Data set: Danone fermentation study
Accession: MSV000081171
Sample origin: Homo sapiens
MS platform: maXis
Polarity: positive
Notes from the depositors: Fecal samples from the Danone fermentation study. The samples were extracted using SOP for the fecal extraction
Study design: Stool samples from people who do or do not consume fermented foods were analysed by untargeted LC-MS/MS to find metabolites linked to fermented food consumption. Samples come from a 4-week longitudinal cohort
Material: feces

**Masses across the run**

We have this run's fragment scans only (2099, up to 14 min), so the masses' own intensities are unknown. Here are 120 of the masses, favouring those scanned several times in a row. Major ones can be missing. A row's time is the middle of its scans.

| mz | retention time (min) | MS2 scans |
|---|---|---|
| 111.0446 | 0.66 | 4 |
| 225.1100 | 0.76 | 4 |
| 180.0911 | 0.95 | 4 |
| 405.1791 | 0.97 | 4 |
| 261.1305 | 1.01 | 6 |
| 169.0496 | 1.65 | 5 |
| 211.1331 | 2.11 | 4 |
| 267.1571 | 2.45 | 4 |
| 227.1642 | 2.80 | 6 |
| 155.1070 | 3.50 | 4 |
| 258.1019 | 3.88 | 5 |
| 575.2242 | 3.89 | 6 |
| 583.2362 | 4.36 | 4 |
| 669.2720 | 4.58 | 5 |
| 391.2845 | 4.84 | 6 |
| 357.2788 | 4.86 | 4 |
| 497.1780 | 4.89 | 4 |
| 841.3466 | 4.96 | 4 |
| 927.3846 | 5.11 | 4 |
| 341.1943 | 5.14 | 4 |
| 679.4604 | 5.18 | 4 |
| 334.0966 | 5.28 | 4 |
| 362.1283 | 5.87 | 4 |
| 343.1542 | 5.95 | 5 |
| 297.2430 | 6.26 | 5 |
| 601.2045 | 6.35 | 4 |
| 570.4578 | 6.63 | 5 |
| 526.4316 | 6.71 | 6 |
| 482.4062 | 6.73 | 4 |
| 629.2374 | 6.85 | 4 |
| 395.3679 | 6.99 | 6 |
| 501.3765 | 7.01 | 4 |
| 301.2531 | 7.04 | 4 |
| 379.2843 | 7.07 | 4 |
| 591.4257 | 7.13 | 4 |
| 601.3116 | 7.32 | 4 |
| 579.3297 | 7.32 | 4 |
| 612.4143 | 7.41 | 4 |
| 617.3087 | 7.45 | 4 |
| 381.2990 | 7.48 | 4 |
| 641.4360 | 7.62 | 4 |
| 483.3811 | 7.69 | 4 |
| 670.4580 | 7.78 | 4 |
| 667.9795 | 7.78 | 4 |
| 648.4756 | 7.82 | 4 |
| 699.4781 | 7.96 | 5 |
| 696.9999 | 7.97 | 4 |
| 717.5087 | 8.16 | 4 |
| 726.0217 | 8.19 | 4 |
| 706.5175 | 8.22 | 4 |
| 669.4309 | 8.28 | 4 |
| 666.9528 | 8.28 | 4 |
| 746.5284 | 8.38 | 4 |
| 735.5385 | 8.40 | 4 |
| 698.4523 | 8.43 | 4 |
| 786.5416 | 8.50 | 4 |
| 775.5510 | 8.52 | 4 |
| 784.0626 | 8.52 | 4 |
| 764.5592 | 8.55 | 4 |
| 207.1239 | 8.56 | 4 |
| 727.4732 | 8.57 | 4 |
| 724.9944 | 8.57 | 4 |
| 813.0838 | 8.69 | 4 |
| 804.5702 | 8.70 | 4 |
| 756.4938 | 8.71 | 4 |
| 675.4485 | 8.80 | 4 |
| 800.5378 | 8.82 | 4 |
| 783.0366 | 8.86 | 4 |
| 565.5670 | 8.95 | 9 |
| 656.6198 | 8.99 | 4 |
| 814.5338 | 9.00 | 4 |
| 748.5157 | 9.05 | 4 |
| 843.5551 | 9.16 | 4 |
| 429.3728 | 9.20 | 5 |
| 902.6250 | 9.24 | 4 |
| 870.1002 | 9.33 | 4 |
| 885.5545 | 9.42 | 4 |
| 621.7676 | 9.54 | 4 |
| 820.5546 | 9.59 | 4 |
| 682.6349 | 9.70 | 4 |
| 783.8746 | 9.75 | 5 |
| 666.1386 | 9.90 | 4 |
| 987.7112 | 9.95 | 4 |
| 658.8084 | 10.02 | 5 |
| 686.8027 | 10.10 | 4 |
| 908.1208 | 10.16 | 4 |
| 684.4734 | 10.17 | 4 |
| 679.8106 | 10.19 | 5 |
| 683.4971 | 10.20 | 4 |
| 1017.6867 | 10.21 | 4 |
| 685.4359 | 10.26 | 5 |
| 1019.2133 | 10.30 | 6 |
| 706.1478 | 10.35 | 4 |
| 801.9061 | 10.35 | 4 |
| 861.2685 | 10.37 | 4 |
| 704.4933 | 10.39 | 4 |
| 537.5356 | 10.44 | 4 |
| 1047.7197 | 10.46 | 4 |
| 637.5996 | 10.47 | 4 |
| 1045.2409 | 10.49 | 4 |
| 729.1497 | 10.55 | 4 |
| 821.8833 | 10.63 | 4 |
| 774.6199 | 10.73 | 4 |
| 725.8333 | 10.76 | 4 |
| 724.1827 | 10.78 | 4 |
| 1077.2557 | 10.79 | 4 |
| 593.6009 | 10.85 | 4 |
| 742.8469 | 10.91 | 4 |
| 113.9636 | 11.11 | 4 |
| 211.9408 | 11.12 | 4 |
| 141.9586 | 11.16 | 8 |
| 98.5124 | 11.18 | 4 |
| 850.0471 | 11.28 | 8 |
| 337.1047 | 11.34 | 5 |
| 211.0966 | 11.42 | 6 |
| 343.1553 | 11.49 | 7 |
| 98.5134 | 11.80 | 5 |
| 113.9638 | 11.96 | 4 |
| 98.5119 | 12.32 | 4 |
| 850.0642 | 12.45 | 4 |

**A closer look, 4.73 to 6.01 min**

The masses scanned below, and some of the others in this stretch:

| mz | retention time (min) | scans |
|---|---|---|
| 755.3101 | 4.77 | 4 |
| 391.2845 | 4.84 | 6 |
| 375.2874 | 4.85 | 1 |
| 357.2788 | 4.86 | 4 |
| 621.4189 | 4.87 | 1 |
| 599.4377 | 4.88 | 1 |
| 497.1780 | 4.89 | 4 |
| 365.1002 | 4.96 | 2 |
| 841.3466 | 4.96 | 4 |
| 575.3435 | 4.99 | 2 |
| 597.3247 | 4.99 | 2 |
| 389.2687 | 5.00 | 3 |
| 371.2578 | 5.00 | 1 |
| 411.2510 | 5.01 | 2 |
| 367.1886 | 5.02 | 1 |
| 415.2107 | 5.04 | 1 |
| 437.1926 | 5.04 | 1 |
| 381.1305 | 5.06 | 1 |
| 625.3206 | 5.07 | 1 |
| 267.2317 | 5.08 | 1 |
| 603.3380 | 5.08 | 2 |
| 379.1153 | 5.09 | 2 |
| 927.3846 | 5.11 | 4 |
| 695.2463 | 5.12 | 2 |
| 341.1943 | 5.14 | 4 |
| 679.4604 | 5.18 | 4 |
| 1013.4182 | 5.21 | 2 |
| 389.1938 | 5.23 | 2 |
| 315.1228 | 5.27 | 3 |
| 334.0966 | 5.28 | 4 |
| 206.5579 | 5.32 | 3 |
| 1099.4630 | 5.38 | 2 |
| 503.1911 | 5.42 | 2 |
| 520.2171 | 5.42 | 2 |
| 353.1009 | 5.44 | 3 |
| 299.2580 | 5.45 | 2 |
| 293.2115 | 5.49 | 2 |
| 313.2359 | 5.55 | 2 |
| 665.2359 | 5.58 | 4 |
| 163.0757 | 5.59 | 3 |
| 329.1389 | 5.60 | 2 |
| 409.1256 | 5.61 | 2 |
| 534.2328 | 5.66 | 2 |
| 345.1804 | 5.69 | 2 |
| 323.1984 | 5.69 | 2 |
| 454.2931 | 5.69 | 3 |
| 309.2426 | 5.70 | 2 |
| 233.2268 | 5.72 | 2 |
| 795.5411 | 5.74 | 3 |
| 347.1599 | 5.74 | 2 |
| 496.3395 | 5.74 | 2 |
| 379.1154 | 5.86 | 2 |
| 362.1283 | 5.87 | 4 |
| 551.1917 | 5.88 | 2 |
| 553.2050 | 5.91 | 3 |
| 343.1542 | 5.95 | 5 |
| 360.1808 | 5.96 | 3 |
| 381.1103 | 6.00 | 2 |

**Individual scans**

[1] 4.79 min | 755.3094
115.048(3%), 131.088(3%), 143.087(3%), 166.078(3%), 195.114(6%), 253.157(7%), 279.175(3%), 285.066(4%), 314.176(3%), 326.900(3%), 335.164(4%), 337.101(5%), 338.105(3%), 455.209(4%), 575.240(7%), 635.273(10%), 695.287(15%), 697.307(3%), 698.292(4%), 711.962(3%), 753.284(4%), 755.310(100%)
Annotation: Tentative composition C34H52NaO17+.
Fragment ions:
m/z 755.310 precursor
m/z 695.287 C32H48NaO15+ (C2H4O2 lost)
m/z 635.273 C32H43O13+
m/z 455.209 C17H36NaO12+
m/z 335.164 C22H23O3+
m/z 279.175 C20H23O+
m/z 253.157 C16H22NaO+
m/z 166.078 C13H10+•

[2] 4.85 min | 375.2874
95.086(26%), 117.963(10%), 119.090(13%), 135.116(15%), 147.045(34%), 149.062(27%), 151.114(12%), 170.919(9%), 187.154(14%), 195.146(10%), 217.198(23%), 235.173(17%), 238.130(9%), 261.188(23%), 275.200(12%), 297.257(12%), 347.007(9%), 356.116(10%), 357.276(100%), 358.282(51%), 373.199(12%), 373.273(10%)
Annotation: The ion is C24H39O3+. A better scan would help confirm this.

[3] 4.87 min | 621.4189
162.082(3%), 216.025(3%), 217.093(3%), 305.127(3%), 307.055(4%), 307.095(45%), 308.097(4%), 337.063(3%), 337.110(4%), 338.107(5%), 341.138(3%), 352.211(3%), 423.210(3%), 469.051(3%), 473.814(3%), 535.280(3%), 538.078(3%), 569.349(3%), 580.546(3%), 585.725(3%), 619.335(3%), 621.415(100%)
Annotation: The ion is C30H62NaO11+. Another ion of the same compound would help confirm this.

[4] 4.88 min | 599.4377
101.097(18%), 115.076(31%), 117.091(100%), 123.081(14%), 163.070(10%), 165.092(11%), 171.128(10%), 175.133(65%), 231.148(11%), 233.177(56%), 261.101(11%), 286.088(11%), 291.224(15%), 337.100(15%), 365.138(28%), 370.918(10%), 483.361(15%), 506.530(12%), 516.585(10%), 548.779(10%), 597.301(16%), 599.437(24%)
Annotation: Likely PPG (10), CC(O)COC(C)COC(C)COC(C)COC(C)COC(C)COC(C)COC(C)COC(C)COC(C)CO or a close isomer (C30H62O11, [M+H]+).

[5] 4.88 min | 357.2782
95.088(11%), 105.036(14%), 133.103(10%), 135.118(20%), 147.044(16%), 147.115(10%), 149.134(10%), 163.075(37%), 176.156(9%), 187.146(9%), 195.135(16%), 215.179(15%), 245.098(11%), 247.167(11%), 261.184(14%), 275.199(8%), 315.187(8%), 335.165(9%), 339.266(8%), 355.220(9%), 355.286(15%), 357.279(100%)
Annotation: Tentative composition C24H37O2+.

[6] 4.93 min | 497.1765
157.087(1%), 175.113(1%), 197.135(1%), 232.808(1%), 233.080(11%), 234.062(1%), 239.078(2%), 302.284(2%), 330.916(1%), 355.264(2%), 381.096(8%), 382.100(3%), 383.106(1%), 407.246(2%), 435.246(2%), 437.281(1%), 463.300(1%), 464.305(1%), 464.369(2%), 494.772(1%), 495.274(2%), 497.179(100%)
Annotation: Tentative composition C25H30NaO9+. A better scan would help confirm this.

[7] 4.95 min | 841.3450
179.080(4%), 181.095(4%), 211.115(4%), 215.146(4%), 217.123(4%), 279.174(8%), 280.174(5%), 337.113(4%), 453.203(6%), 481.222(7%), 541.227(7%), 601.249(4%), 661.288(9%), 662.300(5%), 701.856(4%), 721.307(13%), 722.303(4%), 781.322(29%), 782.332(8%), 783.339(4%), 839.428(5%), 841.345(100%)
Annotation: Tentative composition C38H58NaO19+.
Fragment ions:
m/z 841.345 precursor
m/z 781.322 C36H54NaO17+ (C2H4O2 lost)
m/z 481.222 C19H38NaO12+
m/z 337.113 C13H21O10+
m/z 279.174 C20H23O+
m/z 217.123 C14H17O2+

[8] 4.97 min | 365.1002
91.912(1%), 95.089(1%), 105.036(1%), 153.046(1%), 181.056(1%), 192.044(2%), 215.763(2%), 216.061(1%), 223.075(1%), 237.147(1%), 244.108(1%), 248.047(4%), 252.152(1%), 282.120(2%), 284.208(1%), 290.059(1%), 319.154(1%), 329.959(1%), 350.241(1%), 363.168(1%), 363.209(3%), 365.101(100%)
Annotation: Tentative composition C19H18NaO6+. A better scan would help confirm this.

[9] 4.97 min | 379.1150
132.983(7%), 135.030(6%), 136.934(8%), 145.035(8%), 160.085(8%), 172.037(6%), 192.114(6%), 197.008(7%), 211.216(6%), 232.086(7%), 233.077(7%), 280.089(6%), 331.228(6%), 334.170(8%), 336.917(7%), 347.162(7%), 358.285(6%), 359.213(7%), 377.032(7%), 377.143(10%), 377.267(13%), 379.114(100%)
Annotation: Tentative composition C20H20NaO6+.

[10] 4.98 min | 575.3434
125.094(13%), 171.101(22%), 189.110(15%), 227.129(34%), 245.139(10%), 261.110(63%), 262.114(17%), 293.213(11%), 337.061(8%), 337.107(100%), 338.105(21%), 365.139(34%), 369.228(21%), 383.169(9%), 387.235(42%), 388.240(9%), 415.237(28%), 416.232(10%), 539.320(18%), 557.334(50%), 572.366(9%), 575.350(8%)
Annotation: Tentative composition C29H51O11+. A better scan would help confirm this.
Fragment ions:
m/z 557.334 C29H49O10+ (H2O lost)
m/z 539.320 C29H47O9+ (2 H2O lost)
m/z 387.235 C20H35O7+
m/z 369.228 C20H33O6+
m/z 261.110 C15H17O4+
m/z 245.139 C12H21O5+
m/z 227.129 C12H19O4+
m/z 171.101 C9H15O3+

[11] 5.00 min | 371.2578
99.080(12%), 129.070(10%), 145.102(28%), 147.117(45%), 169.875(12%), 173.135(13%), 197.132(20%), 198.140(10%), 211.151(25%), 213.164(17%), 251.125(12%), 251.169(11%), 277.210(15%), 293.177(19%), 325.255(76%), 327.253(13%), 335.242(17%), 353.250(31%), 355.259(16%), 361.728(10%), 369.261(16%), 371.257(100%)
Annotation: The ion is C24H35O3+.

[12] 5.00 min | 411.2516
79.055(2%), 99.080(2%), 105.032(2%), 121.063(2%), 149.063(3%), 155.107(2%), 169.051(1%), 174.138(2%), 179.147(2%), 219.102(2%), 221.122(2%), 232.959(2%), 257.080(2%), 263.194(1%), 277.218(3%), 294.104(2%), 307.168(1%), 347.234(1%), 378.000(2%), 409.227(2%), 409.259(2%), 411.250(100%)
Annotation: Tentative composition C24H36NaO4+. A better scan would help confirm this.

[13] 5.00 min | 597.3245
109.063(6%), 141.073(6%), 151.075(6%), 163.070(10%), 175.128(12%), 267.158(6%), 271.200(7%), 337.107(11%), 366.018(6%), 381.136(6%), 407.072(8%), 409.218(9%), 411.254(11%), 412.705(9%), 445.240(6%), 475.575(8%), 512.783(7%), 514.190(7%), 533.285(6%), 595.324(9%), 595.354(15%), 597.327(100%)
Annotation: The ion is C29H50NaO11+. A better scan would help confirm this.

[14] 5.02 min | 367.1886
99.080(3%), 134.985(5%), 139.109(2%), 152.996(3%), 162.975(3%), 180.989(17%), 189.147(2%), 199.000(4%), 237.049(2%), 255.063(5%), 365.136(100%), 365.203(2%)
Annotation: Tentative composition C16H32O7P+. A better scan would help confirm this. Some main peaks are unassigned, so the spectrum may be mixed.

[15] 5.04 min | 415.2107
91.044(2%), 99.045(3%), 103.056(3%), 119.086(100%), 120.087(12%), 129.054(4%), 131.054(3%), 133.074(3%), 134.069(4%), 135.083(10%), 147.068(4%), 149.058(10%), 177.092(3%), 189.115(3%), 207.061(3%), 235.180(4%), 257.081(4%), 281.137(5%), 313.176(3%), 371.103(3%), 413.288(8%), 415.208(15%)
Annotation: C24H31O6+; most likely C24H30O6 as [M+H]+. No structure assigned.
Fragment ions:
m/z 415.208 precursor
m/z 281.137 C15H21O5+
m/z 119.086 C9H11+

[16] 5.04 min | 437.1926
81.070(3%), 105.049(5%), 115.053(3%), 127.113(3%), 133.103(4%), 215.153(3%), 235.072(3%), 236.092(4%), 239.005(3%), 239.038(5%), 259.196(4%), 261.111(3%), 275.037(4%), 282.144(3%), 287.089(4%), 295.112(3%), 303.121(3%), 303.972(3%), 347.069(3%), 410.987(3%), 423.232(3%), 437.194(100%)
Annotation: Elutes with scan 15, and together they fit one molecule, C24H30O6, as [M+H]+ there and [M+Na]+ here. That would make the ion C24H30NaO6+.

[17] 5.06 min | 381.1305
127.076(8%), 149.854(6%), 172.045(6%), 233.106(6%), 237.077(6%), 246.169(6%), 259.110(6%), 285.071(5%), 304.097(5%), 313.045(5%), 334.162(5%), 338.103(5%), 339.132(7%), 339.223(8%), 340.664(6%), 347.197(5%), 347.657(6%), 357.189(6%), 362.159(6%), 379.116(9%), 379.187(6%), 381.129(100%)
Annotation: Tentative composition C20H22NaO6+. A better scan would help confirm this.

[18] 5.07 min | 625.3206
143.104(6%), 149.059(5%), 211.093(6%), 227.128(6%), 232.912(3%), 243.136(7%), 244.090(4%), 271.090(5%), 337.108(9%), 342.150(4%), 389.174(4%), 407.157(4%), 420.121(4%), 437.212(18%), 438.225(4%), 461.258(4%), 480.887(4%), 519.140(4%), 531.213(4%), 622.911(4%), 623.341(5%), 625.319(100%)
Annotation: Tentative composition C30H50NaO12+. A better scan would help confirm this.
Fragment ions:
m/z 625.319 precursor
m/z 461.258 C19H41O12+
m/z 438.225 C23H34O8+•
m/z 437.212 C21H34NaO8+
m/z 407.157 C17H27O11+
m/z 337.108 C20H17O5+
m/z 243.136 C14H20NaO2+
m/z 227.128 C12H19O4+
m/z 211.093 C9H16NaO4+
m/z 149.059 C9H9O2+
Chance of each structure for C30H50O12 [M+Na]+:
CC(CC(=O)O)OC1OC(COC(=O)C(C)(C)C)C(OC(=O)C(C)(C)C)C(OC(=O)C(C)(C)C)C1OC(=O)C(C)(C)C: 0.14
not listed: 0.86

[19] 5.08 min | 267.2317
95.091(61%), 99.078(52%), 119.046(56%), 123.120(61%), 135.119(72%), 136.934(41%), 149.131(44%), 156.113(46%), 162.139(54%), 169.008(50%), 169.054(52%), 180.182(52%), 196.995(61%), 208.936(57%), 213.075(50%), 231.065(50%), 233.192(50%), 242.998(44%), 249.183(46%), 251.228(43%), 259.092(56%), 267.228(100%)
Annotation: The ion is C17H31O2+. A better scan would help confirm this.

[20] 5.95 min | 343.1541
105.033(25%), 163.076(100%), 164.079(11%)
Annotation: Likely Di(propylene glycol) dibenzoate, CC(COCC(C)OC(=O)c1ccccc1)OC(=O)c1ccccc1 or a close isomer (C20H22O5, [M+H]+).
Fragment ions:
m/z 163.076 C10H11O2+
m/z 105.033 C7H5O+
Chance of each structure for C20H22O5 [M+H]+:
Di(propylene glycol) dibenzoate, CC(COCC(C)OC(=O)c1ccccc1)OC(=O)c1ccccc1: 0.34
2-(2-benzoyloxypropoxy)propyl benzoate, CC(COC(=O)c1ccccc1)OCC(C)OC(=O)c1ccccc1: 0.11
3-(3-benzoyloxypropoxy)propyl benzoate, O=C(OCCCOCCCOC(=O)c1ccccc1)c1ccccc1: 0.10
2-(1-benzoyloxypropan-2-yloxy)propyl benzoate, CC(COC(=O)c1ccccc1)OC(C)COC(=O)c1ccccc1: 0.09
not listed: 0.36

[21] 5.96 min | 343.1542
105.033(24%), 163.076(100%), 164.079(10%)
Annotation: Likely Di(propylene glycol) dibenzoate, CC(COCC(C)OC(=O)c1ccccc1)OC(=O)c1ccccc1 or a close isomer (C20H22O5, [M+H]+). Class: Benzene and substituted derivatives.
Fragment ions:
m/z 163.076 C10H11O2+
m/z 105.033 C7H5O+
Chance of each structure for C20H22O5 [M+H]+:
Di(propylene glycol) dibenzoate, CC(COCC(C)OC(=O)c1ccccc1)OC(=O)c1ccccc1: 0.34
2-(2-benzoyloxypropoxy)propyl benzoate, CC(COC(=O)c1ccccc1)OCC(C)OC(=O)c1ccccc1: 0.11
3-(3-benzoyloxypropoxy)propyl benzoate, O=C(OCCCOCCCOC(=O)c1ccccc1)c1ccccc1: 0.10
2-(1-benzoyloxypropan-2-yloxy)propyl benzoate, CC(COC(=O)c1ccccc1)OC(C)COC(=O)c1ccccc1: 0.09
not listed: 0.36

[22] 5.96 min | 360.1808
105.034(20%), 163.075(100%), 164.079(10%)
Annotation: Appears at about the same time as scan 20, and the two masses fit one molecule, C20H22O5, as [M+H]+ there and [M+NH4]+ here. [M+NH4]+ of C20H22O5; best candidate, uncertain: Di(propylene glycol) dibenzoate, CC(COCC(C)OC(=O)c1ccccc1)OC(=O)c1ccccc1. Class: Benzene and substituted derivatives.
Fragment ions:
m/z 163.075 C10H11O2+
m/z 105.034 C7H5O+
Chance of each structure for C20H22O5 [M+NH4]+:
Di(propylene glycol) dibenzoate, CC(COCC(C)OC(=O)c1ccccc1)OC(=O)c1ccccc1: 0.51
2-(2-benzoyloxypropoxy)propyl benzoate, CC(COC(=O)c1ccccc1)OCC(C)OC(=O)c1ccccc1: 0.14
2-(1-benzoyloxypropan-2-yloxy)propyl benzoate, CC(COC(=O)c1ccccc1)OC(C)COC(=O)c1ccccc1: 0.06
3-(3-benzoyloxypropoxy)propyl benzoate, O=C(OCCCOCCCOC(=O)c1ccccc1)c1ccccc1: 0.04
not listed: 0.25

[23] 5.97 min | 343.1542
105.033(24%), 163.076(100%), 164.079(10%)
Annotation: Likely Di(propylene glycol) dibenzoate, CC(COCC(C)OC(=O)c1ccccc1)OC(=O)c1ccccc1 or a close isomer (C20H22O5, [M+H]+). Class: Benzene and substituted derivatives.
Fragment ions:
m/z 163.076 C10H11O2+
m/z 105.033 C7H5O+
Chance of each structure for C20H22O5 [M+H]+:
Di(propylene glycol) dibenzoate, CC(COCC(C)OC(=O)c1ccccc1)OC(=O)c1ccccc1: 0.34
2-(2-benzoyloxypropoxy)propyl benzoate, CC(COC(=O)c1ccccc1)OCC(C)OC(=O)c1ccccc1: 0.11
3-(3-benzoyloxypropoxy)propyl benzoate, O=C(OCCCOCCCOC(=O)c1ccccc1)c1ccccc1: 0.10
2-(1-benzoyloxypropan-2-yloxy)propyl benzoate, CC(COC(=O)c1ccccc1)OC(C)COC(=O)c1ccccc1: 0.09
not listed: 0.36

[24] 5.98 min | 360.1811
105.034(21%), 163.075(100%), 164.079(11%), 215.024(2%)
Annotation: Appears at about the same time as scan 20, and together they fit one molecule, C20H22O5, as [M+H]+ there and [M+NH4]+ here. [M+NH4]+ of C20H22O5; best candidate, uncertain: Di(propylene glycol) dibenzoate, CC(COCC(C)OC(=O)c1ccccc1)OC(=O)c1ccccc1.
Fragment ions:
m/z 163.075 C10H11O2+
m/z 105.034 C7H5O+
Chance of each structure for C20H22O5 [M+NH4]+:
Di(propylene glycol) dibenzoate, CC(COCC(C)OC(=O)c1ccccc1)OC(=O)c1ccccc1: 0.51
2-(2-benzoyloxypropoxy)propyl benzoate, CC(COC(=O)c1ccccc1)OCC(C)OC(=O)c1ccccc1: 0.14
2-(1-benzoyloxypropan-2-yloxy)propyl benzoate, CC(COC(=O)c1ccccc1)OC(C)COC(=O)c1ccccc1: 0.06
3-(3-benzoyloxypropoxy)propyl benzoate, O=C(OCCCOCCCOC(=O)c1ccccc1)c1ccccc1: 0.04
not listed: 0.25

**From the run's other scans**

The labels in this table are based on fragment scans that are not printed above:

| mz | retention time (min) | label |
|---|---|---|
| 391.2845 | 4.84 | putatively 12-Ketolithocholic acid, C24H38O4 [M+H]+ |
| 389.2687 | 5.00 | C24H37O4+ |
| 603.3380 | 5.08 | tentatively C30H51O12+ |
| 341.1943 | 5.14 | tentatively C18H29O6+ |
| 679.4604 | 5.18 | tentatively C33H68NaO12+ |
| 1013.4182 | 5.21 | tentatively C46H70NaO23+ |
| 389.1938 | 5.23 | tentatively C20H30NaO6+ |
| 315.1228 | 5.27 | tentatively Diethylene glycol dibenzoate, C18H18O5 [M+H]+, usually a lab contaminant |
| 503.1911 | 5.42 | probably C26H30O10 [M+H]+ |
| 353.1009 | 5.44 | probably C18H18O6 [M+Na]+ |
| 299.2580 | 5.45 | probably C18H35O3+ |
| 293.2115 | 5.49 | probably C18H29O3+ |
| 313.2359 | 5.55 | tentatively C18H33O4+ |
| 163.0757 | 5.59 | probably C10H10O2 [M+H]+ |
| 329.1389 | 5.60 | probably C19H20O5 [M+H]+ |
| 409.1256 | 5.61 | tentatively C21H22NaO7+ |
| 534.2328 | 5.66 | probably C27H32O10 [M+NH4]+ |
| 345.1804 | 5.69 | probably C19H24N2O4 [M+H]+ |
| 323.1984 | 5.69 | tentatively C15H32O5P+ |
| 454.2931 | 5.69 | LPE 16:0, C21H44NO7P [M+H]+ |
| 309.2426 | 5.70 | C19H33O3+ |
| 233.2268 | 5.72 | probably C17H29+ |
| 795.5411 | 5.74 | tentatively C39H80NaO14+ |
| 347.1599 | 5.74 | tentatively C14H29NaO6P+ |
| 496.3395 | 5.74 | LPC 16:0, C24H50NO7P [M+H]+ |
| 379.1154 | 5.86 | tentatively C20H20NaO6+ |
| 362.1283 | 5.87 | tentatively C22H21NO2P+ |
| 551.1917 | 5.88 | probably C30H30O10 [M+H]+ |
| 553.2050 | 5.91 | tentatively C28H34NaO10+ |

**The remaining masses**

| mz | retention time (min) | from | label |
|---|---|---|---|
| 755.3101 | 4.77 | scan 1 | tentatively C34H52NaO17+ |
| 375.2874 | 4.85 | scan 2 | probably C24H39O3+ |
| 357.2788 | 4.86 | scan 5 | tentatively C24H37O2+ |
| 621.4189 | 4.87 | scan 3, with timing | probably [M+Na]+ of the molecule that gives 599.4377 (likely PPG (10) or an isomer), usually a lab contaminant |
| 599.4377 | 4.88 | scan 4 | likely PPG (10) or an isomer, C30H62O11 [M+H]+, usually a lab contaminant |
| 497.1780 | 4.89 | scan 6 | tentatively C25H30NaO9+ |
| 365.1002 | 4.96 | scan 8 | tentatively C19H18NaO6+ |
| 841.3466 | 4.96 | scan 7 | tentatively C38H58NaO19+ |
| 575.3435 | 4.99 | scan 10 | tentatively C29H51O11+ |
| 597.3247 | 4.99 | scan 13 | probably C29H50NaO11+ |
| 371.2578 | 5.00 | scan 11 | probably C24H35O3+ |
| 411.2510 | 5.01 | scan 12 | tentatively C24H36NaO4+ |
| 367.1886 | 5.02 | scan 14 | tentatively C16H32O7P+ (the spectrum may be mixed) |
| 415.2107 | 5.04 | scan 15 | probably C24H30O6 [M+H]+ |
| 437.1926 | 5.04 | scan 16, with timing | probably [M+Na]+ of the molecule that gives 415.2107 (C24H30O6) |
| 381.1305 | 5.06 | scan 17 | tentatively C20H22NaO6+ |
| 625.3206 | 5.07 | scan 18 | tentatively C30H50NaO12+ |
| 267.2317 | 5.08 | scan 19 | probably C17H31O2+ |
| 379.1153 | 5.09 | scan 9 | tentatively C20H20NaO6+ |
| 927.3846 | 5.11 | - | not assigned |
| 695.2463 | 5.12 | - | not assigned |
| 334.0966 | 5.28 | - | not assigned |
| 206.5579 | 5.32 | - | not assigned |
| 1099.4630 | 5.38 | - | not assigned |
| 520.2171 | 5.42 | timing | probably [M+NH4]+ of the molecule that gives 503.1911 (C26H30O10) |
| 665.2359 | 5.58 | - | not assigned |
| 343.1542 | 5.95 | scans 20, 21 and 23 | likely Di(propylene glycol) dibenzoate or an isomer, C20H22O5 [M+H]+, usually a lab contaminant |
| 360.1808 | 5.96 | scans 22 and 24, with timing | probably [M+NH4]+ of the molecule that gives 343.1542 (likely Di(propylene glycol) dibenzoate or an isomer), usually a lab contaminant |
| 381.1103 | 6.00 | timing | probably [M+K]+ of the molecule that gives 343.1542 (likely Di(propylene glycol) dibenzoate or an isomer), usually a lab contaminant |

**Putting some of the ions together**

- At 4.88 min, 2 masses probably come from one molecule, likely PPG (10) or an isomer (C30H62O11), usually a lab contaminant: 599.4377 [M+H]+ and 621.4189 [M+Na]+.
- At 5.04 min, 2 masses probably come from one molecule, C24H30O6: 415.2107 [M+H]+ and 437.1926 [M+Na]+.
- At 5.42 min, 2 masses probably come from one molecule, C26H30O10: 503.1911 [M+H]+ and 520.2171 [M+NH4]+.
- At 5.95 min, 3 masses probably come from one molecule, likely Di(propylene glycol) dibenzoate or an isomer (C20H22O5), usually a lab contaminant: 343.1542 [M+H]+, 360.1808 [M+NH4]+ and 381.1103 [M+K]+.